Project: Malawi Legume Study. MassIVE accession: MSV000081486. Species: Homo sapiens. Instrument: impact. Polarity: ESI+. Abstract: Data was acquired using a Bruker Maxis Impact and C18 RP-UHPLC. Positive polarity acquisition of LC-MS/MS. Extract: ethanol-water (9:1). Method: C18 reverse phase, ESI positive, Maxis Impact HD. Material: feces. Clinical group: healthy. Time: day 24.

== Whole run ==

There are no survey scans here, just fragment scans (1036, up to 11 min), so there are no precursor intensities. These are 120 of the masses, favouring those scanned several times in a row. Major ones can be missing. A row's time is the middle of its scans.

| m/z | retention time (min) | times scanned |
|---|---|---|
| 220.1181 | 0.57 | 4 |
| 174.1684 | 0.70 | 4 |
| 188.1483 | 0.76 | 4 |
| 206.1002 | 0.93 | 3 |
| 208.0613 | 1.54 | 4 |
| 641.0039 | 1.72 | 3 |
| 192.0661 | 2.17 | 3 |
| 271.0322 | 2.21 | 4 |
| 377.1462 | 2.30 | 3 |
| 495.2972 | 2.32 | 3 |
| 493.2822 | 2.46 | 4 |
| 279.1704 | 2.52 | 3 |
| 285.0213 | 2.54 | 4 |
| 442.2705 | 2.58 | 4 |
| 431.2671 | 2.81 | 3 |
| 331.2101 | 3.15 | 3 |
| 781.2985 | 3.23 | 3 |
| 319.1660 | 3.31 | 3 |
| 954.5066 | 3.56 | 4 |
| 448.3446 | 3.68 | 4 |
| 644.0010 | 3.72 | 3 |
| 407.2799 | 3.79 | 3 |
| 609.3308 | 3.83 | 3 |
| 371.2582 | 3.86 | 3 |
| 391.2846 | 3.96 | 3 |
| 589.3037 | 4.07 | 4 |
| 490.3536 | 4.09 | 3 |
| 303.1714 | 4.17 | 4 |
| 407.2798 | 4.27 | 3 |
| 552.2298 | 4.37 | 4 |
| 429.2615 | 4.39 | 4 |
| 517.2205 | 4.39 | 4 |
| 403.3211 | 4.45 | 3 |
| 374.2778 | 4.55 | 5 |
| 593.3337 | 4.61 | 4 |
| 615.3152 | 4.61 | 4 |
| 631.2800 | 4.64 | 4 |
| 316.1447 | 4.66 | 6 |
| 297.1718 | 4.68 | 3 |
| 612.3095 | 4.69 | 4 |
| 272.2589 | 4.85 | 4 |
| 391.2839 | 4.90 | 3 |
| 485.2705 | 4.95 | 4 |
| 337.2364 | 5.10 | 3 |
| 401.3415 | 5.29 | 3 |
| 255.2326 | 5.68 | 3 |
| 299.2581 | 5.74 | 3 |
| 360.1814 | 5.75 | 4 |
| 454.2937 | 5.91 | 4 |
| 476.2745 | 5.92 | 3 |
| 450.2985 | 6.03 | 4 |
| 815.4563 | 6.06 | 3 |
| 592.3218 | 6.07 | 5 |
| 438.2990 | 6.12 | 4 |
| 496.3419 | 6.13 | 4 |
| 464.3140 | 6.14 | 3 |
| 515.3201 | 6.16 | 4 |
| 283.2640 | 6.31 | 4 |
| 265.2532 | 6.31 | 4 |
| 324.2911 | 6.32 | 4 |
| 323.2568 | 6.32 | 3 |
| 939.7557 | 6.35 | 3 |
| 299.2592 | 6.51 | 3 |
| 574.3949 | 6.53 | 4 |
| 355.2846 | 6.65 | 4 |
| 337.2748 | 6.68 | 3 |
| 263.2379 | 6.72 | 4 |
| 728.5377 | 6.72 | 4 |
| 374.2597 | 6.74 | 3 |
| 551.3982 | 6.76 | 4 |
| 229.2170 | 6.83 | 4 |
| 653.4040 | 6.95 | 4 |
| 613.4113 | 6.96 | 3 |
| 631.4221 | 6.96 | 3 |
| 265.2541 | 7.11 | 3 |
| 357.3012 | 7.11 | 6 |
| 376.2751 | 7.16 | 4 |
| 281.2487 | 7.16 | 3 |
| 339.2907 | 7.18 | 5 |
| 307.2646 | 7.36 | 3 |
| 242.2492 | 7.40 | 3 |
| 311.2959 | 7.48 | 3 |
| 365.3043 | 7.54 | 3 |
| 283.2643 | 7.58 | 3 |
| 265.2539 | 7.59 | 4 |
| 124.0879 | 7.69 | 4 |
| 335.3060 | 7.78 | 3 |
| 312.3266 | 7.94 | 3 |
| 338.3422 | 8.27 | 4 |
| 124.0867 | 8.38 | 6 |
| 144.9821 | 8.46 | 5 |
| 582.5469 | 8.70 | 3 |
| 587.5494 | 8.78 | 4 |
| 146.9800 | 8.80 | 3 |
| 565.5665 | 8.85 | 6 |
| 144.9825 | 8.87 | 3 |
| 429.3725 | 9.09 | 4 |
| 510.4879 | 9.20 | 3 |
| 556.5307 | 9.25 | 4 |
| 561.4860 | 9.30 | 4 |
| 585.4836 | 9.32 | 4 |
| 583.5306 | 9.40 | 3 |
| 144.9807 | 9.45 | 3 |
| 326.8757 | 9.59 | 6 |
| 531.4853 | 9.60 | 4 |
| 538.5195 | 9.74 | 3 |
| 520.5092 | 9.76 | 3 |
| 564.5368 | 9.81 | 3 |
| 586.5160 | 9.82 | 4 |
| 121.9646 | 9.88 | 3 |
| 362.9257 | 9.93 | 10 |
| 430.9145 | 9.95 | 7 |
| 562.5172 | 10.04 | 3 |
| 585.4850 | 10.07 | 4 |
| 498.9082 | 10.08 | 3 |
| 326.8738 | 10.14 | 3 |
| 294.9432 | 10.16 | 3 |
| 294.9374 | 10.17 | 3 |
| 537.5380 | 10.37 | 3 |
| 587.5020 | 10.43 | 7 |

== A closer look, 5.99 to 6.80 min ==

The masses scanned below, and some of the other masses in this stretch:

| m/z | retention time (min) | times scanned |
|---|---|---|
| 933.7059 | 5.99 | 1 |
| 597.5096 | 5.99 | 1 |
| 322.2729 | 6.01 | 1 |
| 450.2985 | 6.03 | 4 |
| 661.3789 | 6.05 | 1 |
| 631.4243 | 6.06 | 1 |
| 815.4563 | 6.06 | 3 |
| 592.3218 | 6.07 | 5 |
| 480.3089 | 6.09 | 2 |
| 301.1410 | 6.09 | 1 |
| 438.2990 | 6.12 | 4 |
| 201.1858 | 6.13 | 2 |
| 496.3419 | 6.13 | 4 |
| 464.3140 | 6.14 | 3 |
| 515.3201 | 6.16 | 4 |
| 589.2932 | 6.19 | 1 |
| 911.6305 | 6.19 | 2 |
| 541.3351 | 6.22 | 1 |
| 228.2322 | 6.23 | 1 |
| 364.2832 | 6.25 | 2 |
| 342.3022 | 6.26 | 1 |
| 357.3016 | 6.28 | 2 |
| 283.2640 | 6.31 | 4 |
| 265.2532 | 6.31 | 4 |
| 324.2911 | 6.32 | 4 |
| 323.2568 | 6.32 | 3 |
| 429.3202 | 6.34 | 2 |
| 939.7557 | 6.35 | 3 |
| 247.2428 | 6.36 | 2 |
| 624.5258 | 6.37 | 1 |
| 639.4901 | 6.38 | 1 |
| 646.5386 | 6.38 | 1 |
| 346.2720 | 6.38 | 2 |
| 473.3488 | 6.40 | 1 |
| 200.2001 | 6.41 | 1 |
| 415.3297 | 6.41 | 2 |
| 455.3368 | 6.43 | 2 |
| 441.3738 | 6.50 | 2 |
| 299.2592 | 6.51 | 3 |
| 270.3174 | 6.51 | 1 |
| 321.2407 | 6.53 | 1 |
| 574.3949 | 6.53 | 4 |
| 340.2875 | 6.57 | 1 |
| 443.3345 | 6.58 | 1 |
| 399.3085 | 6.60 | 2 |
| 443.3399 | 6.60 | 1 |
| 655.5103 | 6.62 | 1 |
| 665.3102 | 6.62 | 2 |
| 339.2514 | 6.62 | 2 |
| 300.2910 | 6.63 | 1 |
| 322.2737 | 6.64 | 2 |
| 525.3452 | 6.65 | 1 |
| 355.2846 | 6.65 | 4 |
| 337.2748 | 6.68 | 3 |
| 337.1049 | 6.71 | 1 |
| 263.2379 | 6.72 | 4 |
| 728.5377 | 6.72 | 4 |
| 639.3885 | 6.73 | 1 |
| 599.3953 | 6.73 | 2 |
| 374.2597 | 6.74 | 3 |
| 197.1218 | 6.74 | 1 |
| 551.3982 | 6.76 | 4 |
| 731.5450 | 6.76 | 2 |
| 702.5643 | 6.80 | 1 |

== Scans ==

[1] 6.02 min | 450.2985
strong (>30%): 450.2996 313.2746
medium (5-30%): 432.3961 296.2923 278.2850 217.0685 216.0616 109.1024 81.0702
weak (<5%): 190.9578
Tentatively the lipid LPE O-17:2 (C22H44NO6P, [M+H]+). A better scan would help confirm this.
Peaks: 81.0702 C6H9+; 109.1024 C8H13+; 216.0616 C5H15NO6P+; 278.2850 C19H36N+ (C3H9O6P lost); 313.2746 C19H37O3+ (C3H8NO3P lost); 450.2996 C22H45NO6P+ precursor

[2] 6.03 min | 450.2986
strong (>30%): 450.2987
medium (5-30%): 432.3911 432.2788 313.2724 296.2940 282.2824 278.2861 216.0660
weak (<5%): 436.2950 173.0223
Ion formula probably C22H45NO6P+. A better scan would help confirm this.

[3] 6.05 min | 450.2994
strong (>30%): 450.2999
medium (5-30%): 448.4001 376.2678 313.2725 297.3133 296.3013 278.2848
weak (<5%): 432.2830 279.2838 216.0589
Tentatively the lipid LPE O-17:2 (C22H44NO6P, [M+H]+).

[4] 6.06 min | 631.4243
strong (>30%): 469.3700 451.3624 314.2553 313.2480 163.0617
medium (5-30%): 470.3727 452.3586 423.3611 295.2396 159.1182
Composition C37H59O8+; not identified further.
Peaks: 159.1182 C12H15+; 163.0617 C6H11O5+; 423.3611 C30H47O+; 451.3624 C24H51O7+ (C13H8O lost); 469.3700 C31H49O3+ (C6H10O5 lost)

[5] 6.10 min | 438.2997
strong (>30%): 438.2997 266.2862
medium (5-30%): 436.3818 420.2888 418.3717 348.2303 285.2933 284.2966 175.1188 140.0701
Tentatively the lipid LPE O-16:1 (C21H44NO6P, [M+H]+). A better scan would help confirm this.
Peaks: 140.0701 C7H10NO2+; 266.2862 C18H36N+ (C3H9O6P lost); 284.2966 C18H38NO+ (C3H7O5P lost); 348.2303 C17H35NO4P+ (C4H10O2 lost); 420.2888 C21H43NO5P+ (H2O lost); 438.2997 C21H45NO6P+ precursor

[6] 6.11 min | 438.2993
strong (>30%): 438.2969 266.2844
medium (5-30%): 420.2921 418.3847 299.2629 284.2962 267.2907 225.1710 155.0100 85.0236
Ion formula probably C21H45NO6P+.
Peaks: 155.0100 C3H8O5P+; 266.2844 C18H36N+ (C3H9O6P lost); 284.2962 C18H38NO+ (C3H7O5P lost); 438.2969 C21H45NO6P+ precursor

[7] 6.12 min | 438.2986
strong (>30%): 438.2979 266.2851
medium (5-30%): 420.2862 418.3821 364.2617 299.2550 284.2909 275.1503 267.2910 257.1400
Composition C21H45NO6P+; not identified further.
Peaks: 266.2851 C18H36N+ (C3H9O6P lost); 364.2617 C18H39NO4P+ (C3H6O2 lost); 420.2862 C21H43NO5P+ (H2O lost); 438.2979 C21H45NO6P+ precursor

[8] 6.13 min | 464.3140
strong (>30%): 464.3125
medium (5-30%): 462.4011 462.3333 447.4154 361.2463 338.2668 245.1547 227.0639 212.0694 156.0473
Composition C23H47NO6P+; not identified further. A better scan would help confirm this.

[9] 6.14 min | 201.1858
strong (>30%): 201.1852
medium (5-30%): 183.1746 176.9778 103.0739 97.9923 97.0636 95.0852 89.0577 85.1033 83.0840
Ion formula probably C12H25O2+.

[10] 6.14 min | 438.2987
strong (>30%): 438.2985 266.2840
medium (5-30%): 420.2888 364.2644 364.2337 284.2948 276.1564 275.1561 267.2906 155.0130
Tentatively the lipid LPE O-16:1 (C21H44NO6P, [M+H]+).
Peaks: 266.2840 C18H36N+ (C3H9O6P lost); 284.2948 C18H38NO+ (C3H7O5P lost); 364.2644 C18H39NO4P+ (C3H6O2 lost); 420.2888 C21H43NO5P+ (H2O lost); 438.2985 C21H45NO6P+ precursor

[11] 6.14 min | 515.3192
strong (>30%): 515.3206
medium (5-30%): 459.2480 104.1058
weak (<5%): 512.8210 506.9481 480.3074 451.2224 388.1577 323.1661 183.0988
Ion formula probably C25H48NaO9+. This ion alone may not settle the call.

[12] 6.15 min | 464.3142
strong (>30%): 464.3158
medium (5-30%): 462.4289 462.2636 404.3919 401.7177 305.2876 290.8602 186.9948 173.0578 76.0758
Composition C23H47NO6P+; not identified further. A better scan would help confirm this.

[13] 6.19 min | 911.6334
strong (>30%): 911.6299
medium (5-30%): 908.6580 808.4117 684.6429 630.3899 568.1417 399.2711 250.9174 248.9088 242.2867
Composition C45H92NaO16+; not identified further. This ion alone may not settle the call.

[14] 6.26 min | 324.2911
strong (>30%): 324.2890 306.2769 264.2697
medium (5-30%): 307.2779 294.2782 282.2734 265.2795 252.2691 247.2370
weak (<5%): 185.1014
Composition C20H38NO2+; not identified further. A better scan would help confirm this.
Peaks: 252.2691 C17H34N+ (C3H4O2 lost); 264.2697 C18H34N+ (C2H4O2 lost); 294.2782 C19H36NO+ (CH2O lost); 324.2890 C20H38NO2+ precursor

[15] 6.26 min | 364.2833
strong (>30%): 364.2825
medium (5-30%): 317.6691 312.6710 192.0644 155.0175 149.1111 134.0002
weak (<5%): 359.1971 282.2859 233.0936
Composition C20H39NNaO3+; not identified further. This ion alone may not settle the call.

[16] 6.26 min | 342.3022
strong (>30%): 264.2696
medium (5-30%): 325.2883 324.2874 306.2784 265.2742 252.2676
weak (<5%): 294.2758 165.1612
Tentatively the lipid Cer 20:1;O2 (C20H39NO3, [M+H]+). A better scan would help confirm this.
Peaks: 252.2676 C17H34N+ (C3H6O3 lost); 264.2696 C18H34N+ (C2H6O3 lost); 306.2784 C20H36NO+ (2 H2O lost)

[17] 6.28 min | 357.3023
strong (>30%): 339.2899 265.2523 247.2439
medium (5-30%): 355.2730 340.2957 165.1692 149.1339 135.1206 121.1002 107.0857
Tentatively the lipid MG 18:1 (C21H40O4, [M+H]+).
Peaks: 107.0857 C8H11+; 121.1002 C9H13+; 149.1339 C11H17+; 247.2439 C18H31+; 265.2523 C18H33O+ (C3H8O3 lost); 339.2899 C21H39O3+ (H2O lost)

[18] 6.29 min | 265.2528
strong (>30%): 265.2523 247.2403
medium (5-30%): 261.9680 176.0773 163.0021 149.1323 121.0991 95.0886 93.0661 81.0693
Composition C18H33O+; not identified further.

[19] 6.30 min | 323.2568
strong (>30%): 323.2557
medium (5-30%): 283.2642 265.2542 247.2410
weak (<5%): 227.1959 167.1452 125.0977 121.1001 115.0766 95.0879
Composition C20H35O3+; not identified further. A better scan would help confirm this.
Peaks: 115.0766 C6H11O2+; 121.1001 C9H13+; 125.0977 C8H13O+ (C12H22O2 lost); 247.2410 C18H31+ (C2H4O3 lost); 265.2542 C18H33O+ (C2H2O2 lost); 323.2557 C20H35O3+ precursor
Possible structures for C20H34O3 [M+H]+ (probability): oxiren-2-yl (Z)-octadec-9-enoate, CCCCCCCCC=CCCCCCCCC(=O)OC1=CO1 (19%); 3-[(E)-hexadec-1-enyl]oxolane-2,5-dione, CCCCCCCCCCCCCCC=CC1CC(=O)OC1=O (9%); 3-hexadec-8-enyloxolane-2,5-dione, CCCCCCCC=CCCCCCCCC1CC(=O)OC1=O (3%); other (69%)

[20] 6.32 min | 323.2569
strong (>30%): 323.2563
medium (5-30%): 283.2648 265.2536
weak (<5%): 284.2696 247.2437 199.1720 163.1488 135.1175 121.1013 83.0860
Ion formula probably C18H36NaO3+.
Peaks: 83.0860 C6H11+; 121.1013 C9H13+; 135.1175 C10H15+; 163.1488 C12H19+; 247.2437 C18H31+; 265.2536 C18H33O+; 283.2648 C18H35O2+ (HNaO lost); 323.2563 C18H36NaO3+ precursor

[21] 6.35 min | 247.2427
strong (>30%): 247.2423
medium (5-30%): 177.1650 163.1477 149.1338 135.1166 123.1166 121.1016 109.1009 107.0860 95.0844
Composition C18H31+; not identified further.
Peaks: 95.0844 C7H11+ (C11H20 lost); 107.0860 C8H11+ (C10H20 lost); 109.1009 C8H13+ (C10H18 lost); 121.1016 C9H13+ (C9H18 lost); 123.1166 C9H15+ (C9H16 lost); 135.1166 C10H15+ (C8H16 lost); 149.1338 C11H17+ (C7H14 lost); 163.1477 C12H19+ (C6H12 lost); 177.1650 C13H21+ (C5H10 lost); 247.2423 C18H31+ precursor

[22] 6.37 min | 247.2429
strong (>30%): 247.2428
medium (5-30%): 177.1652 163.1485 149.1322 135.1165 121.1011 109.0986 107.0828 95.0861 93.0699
Fragments with one fitting formula: 163.1485 C12H19+, 95.0861 C7H11+, 93.0699 C7H9+. No confident formula. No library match.

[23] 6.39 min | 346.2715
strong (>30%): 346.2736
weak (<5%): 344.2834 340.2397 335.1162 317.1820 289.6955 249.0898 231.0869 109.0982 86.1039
Ion formula probably C22H36NO2+. A better scan would help confirm this.

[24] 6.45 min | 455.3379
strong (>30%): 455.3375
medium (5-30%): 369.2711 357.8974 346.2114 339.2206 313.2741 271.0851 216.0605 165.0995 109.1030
Ion formula probably C24H48NaO6+. A better scan would help confirm this.

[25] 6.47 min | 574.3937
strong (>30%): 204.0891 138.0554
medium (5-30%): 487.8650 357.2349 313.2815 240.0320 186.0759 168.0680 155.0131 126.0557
Ion formula probably C30H56NO9+. A better scan would help confirm this. Much of the strong signal is not assigned to this ion.

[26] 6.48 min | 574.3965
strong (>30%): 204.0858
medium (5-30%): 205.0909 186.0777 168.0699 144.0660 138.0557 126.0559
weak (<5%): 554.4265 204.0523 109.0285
Ion formula probably C30H56NO9+. A better scan would help confirm this.
Peaks: 109.0285 C6H5O2+; 126.0559 C6H8NO2+; 138.0557 C7H8NO2+; 144.0660 C6H10NO3+; 186.0777 C8H12NO4+; 204.0523 C7H10NO6+; 204.0858 C8H14NO5+
Possible structures for C30H55NO9 [M+H]+ (probability): CCCCCCCCC=CCCCCCCCC(=O)OCC(C)(O)COC1OC(CO)C(O)C(O)C1NC(C)=O (13%); other (87%)

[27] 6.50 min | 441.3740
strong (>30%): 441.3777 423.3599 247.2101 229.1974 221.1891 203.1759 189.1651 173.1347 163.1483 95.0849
[M+H]+ of C30H48O2; best candidate, uncertain: Soyaspongenol C, CC1(C)C=CC2(C)CCC3(C)C(=CCC4C5(C)CCC(O)C(C)(CO)C5CCC43C)C2C1.
Peaks: 95.0849 C7H11+; 163.1483 C12H19+; 189.1651 C14H21+; 221.1891 C15H25O+; 229.1974 C17H25+; 423.3599 C30H47O+ (H2O lost); 441.3777 C30H49O2+ precursor
Possible structures (probability): Soyaspongenol C, CC1(C)C=CC2(C)CCC3(C)C(=CCC4C5(C)CCC(O)C(C)(CO)C5CCC43C)C2C1 as [M+H]+ (55%); allobetulone, CC1(C)CCC23CCC4(C)C(CCC5C6(C)CCC(=O)C(C)(C)C6CCC54C)C2C1OC3 as [M+H]+ (8%); soyasapogenol B, CC1(C)CC(O)C2(C)CCC3(C)C(=CCC4C5(C)CCC(O)C(C)(CO)C5CCC43C)C2C1 as [M+H-H2O]+ (6%); Canophyllal, CC1C(=O)CCC2C1(C)CCC1C2(C)CCC2(C)C3CC(C)(C)CCC3(C=O)CCC12C as [M+H]+ (6%); Karounidiol, CC1(CO)CCC2(C)CCC3(C)C4=CCC5C(C)(CCC(O)C5(C)C)C4=CCC3(C)C2C1 as [M+H]+ (5%); other (20%)

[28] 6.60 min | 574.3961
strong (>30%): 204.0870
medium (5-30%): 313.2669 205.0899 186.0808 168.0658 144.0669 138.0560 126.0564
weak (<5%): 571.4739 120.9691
Ion formula probably C30H56NO9+.
Peaks: 126.0564 C6H8NO2+; 138.0560 C7H8NO2+; 144.0669 C6H10NO3+; 168.0658 C8H10NO3+; 204.0870 C8H14NO5+
Possible structures for C30H55NO9 [M+H]+ (probability): CCCCCCCCC=CCCCCCCCC(=O)OCC(C)(O)COC1OC(CO)C(O)C(O)C1NC(C)=O (20%); other (80%)

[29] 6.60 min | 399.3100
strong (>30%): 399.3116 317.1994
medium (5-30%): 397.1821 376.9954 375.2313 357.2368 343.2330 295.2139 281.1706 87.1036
Composition C21H44NaO5+; not identified further. This ion alone may not settle the call.

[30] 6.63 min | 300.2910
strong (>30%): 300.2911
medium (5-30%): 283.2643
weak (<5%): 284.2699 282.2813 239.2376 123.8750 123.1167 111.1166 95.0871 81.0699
[M+H]+ of C18H37NO2; a weak lead is Palmitoylethanolamide, CCCCCCCCCCCCCCCC(=O)NCCO or something close to it.
Peaks: 81.0699 C6H9+; 95.0871 C7H11+; 111.1166 C8H15+ (C10H23NO2 lost); 123.1167 C9H15+; 239.2376 C16H31O+ (C2H7NO lost); 282.2813 C18H36NO+ (H2O lost); 283.2643 C18H35O2+ (NH3 lost); 300.2911 C18H38NO2+ precursor
Possible structures for C18H37NO2 [M+H]+ (probability): Palmitoylethanolamide, CCCCCCCCCCCCCCCC(=O)NCCO (23%); other (77%)

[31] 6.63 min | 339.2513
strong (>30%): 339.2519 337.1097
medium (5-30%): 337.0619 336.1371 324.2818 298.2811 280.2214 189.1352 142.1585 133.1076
Ion formula probably C20H35O4+. A better scan would help confirm this. Much of the strong signal is not assigned to this ion.

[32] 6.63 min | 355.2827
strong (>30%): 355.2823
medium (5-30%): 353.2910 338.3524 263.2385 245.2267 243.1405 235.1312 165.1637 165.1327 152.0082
Composition C21H39O4+; not identified further. A better scan would help confirm this.

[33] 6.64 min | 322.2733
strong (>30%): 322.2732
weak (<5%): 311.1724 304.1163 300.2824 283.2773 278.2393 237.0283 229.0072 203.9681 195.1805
Comes out with scan 30, and the two masses fit one molecule, C18H37NO2, as [M+H]+ there and [M+Na]+ here. Without that clue: Ion formula probably C20H36NO2+. A better scan would help confirm this.

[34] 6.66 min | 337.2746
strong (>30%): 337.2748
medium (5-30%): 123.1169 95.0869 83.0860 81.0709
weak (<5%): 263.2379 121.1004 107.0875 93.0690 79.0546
Tentatively the lipid MG 18:2 (C21H38O4, [M+H-H2O]+).
Peaks: 79.0546 C6H7+; 81.0709 C6H9+; 83.0860 C6H11+; 93.0690 C7H9+; 95.0869 C7H11+; 121.1004 C9H13+; 123.1169 C9H15+; 263.2379 C18H31O+ (C3H6O2 lost); 337.2748 C21H37O3+ precursor

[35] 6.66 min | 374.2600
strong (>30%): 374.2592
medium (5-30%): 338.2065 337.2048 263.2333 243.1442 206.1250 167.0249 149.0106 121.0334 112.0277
No confident formula. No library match.

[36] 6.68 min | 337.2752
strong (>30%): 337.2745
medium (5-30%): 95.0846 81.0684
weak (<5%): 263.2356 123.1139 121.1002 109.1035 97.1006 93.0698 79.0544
Tentatively the lipid MG 18:2 (C21H38O4, [M+H-H2O]+).
Peaks: 79.0544 C6H7+; 93.0698 C7H9+; 95.0846 C7H11+; 97.1006 C7H13+; 121.1002 C9H13+; 263.2356 C18H31O+ (C3H6O2 lost); 337.2745 C21H37O3+ precursor

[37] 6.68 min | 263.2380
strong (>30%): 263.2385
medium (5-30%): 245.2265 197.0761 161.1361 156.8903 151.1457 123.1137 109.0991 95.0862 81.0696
Composition C18H31O+; not identified further. May be an in-source fragment.

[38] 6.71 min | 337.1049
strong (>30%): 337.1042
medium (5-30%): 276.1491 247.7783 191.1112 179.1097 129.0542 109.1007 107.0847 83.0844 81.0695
Composition C18H18NaO5+; not identified further. This ion alone may not settle the call.

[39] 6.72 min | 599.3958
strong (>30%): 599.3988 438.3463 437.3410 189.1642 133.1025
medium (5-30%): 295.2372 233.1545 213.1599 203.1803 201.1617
Ion formula probably C36H55O7+.
Peaks: 133.1025 C10H13+; 189.1642 C14H21+; 203.1803 C15H23+; 233.1545 C15H21O2+; 437.3410 C30H45O2+ (C6H10O5 lost); 599.3988 C36H55O7+ precursor

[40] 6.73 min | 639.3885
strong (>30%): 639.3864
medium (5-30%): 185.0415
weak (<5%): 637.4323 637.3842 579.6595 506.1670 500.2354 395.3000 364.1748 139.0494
Ion formula probably C36H56NaO8+.
Peaks: 185.0415 C6H10NaO5+; 395.3000 C20H43O7+

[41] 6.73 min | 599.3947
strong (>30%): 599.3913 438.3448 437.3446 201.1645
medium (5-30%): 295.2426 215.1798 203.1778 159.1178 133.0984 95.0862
Ion formula probably C36H55O7+.
Peaks: 95.0862 C7H11+; 159.1178 C12H15+; 201.1645 C15H21+; 215.1798 C16H23+; 295.2426 C22H31+; 437.3446 C30H45O2+ (C6H10O5 lost); 599.3913 C36H55O7+ precursor

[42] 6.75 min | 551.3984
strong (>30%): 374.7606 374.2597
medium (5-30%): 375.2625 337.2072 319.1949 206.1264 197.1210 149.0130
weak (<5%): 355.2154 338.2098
Ion formula probably C31H56N2O4P+. This ion alone may not settle the call.
Peaks: 355.2154 C18H32N2O3P+ (C13H24O lost)

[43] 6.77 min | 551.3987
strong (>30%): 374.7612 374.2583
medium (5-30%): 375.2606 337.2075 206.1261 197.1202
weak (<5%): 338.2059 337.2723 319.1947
Ion formula probably C31H56N2O4P+. This ion alone may not settle the call.

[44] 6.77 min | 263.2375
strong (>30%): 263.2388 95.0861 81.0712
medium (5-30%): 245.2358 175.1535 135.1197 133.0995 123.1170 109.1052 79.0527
Composition C18H31O+; not identified further.

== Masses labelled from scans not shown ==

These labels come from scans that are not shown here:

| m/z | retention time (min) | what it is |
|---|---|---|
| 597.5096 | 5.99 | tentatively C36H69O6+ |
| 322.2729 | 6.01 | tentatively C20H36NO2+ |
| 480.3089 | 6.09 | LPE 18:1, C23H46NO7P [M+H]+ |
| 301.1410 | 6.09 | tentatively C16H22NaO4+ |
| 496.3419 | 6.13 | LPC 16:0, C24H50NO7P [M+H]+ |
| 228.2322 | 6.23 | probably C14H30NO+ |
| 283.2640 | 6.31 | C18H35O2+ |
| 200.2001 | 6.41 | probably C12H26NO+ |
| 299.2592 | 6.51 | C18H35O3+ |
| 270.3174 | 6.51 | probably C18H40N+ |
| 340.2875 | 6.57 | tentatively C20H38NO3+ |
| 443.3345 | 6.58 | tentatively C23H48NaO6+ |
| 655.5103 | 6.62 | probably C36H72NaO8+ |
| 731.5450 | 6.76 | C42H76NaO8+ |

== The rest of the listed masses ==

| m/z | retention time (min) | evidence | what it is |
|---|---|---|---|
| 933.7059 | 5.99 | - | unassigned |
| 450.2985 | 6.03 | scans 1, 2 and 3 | tentatively LPE O-17:2, C22H44NO6P [M+H]+ |
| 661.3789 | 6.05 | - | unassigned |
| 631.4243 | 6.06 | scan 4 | C37H59O8+ |
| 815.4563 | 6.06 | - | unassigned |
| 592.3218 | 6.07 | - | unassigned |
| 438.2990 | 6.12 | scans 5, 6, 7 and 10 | tentatively LPE O-16:1, C21H44NO6P [M+H]+ |
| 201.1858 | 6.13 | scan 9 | tentatively C12H25O2+ |
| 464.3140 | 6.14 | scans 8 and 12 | probably C23H47NO6P+ |
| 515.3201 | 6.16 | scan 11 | tentatively C25H48NaO9+ |
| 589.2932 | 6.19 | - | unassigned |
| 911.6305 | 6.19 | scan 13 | probably C45H92NaO16+ |
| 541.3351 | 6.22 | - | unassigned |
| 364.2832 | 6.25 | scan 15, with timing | probably [M+Na]+ of the molecule that gives 342.3022 (tentatively Cer 20:1;O2) |
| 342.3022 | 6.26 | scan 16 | tentatively Cer 20:1;O2, C20H39NO3 [M+H]+ |
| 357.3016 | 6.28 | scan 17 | tentatively MG 18:1, C21H40O4 [M+H]+ |
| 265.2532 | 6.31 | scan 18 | probably C18H33O+ |
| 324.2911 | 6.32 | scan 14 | probably C20H38NO2+ |
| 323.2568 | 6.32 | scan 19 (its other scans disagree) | probably C20H35O3+ |
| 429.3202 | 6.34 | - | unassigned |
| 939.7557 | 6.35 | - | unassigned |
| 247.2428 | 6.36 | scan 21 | C18H31+ |
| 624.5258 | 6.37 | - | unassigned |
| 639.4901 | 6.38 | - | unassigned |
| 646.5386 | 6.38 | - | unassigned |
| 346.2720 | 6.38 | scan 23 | tentatively C22H36NO2+ |
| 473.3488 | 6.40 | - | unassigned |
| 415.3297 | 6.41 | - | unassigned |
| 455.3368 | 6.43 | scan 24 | tentatively C24H48NaO6+ |
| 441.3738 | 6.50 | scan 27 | tentatively Soyaspongenol C, C30H48O2 [M+H]+ |
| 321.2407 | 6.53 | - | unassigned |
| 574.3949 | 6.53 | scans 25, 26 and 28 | tentatively C30H56NO9+ (the spectrum may be mixed) |
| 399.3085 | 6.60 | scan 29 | probably C21H44NaO5+ |
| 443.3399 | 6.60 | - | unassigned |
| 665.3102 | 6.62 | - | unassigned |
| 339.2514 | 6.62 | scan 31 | tentatively C20H35O4+ (the spectrum may be mixed) |
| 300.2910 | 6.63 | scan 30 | tentatively Palmitoylethanolamide or an isomer, C18H37NO2 [M+H]+ |
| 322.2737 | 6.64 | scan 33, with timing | tentatively C20H36NO2+, though it may just be [M+Na]+ of the molecule that gives 300.2910 (tentatively Palmitoylethanolamide or an isomer) |
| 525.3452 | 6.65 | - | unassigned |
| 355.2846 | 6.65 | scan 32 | probably C21H39O4+ |
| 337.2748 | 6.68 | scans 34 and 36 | tentatively MG 18:2, C21H38O4 [M+H-H2O]+ |
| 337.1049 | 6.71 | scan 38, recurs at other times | probably C18H18NaO5+ (perhaps background, or a peak's tail) |
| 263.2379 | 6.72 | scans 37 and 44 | probably C18H31O+ |
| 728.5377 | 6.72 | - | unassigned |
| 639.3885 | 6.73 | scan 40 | tentatively C36H56NaO8+ |
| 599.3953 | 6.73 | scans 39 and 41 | tentatively C36H55O7+ |
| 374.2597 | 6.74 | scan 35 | unassigned |
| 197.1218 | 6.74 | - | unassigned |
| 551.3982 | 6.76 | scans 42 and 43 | tentatively C31H56N2O4P+ |
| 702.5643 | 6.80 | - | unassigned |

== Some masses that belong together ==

- At 6.26 min, 2 masses probably come from one molecule, tentatively Cer 20:1;O2 (C20H39NO3): 342.3022 [M+H]+ and 364.2832 [M+Na]+.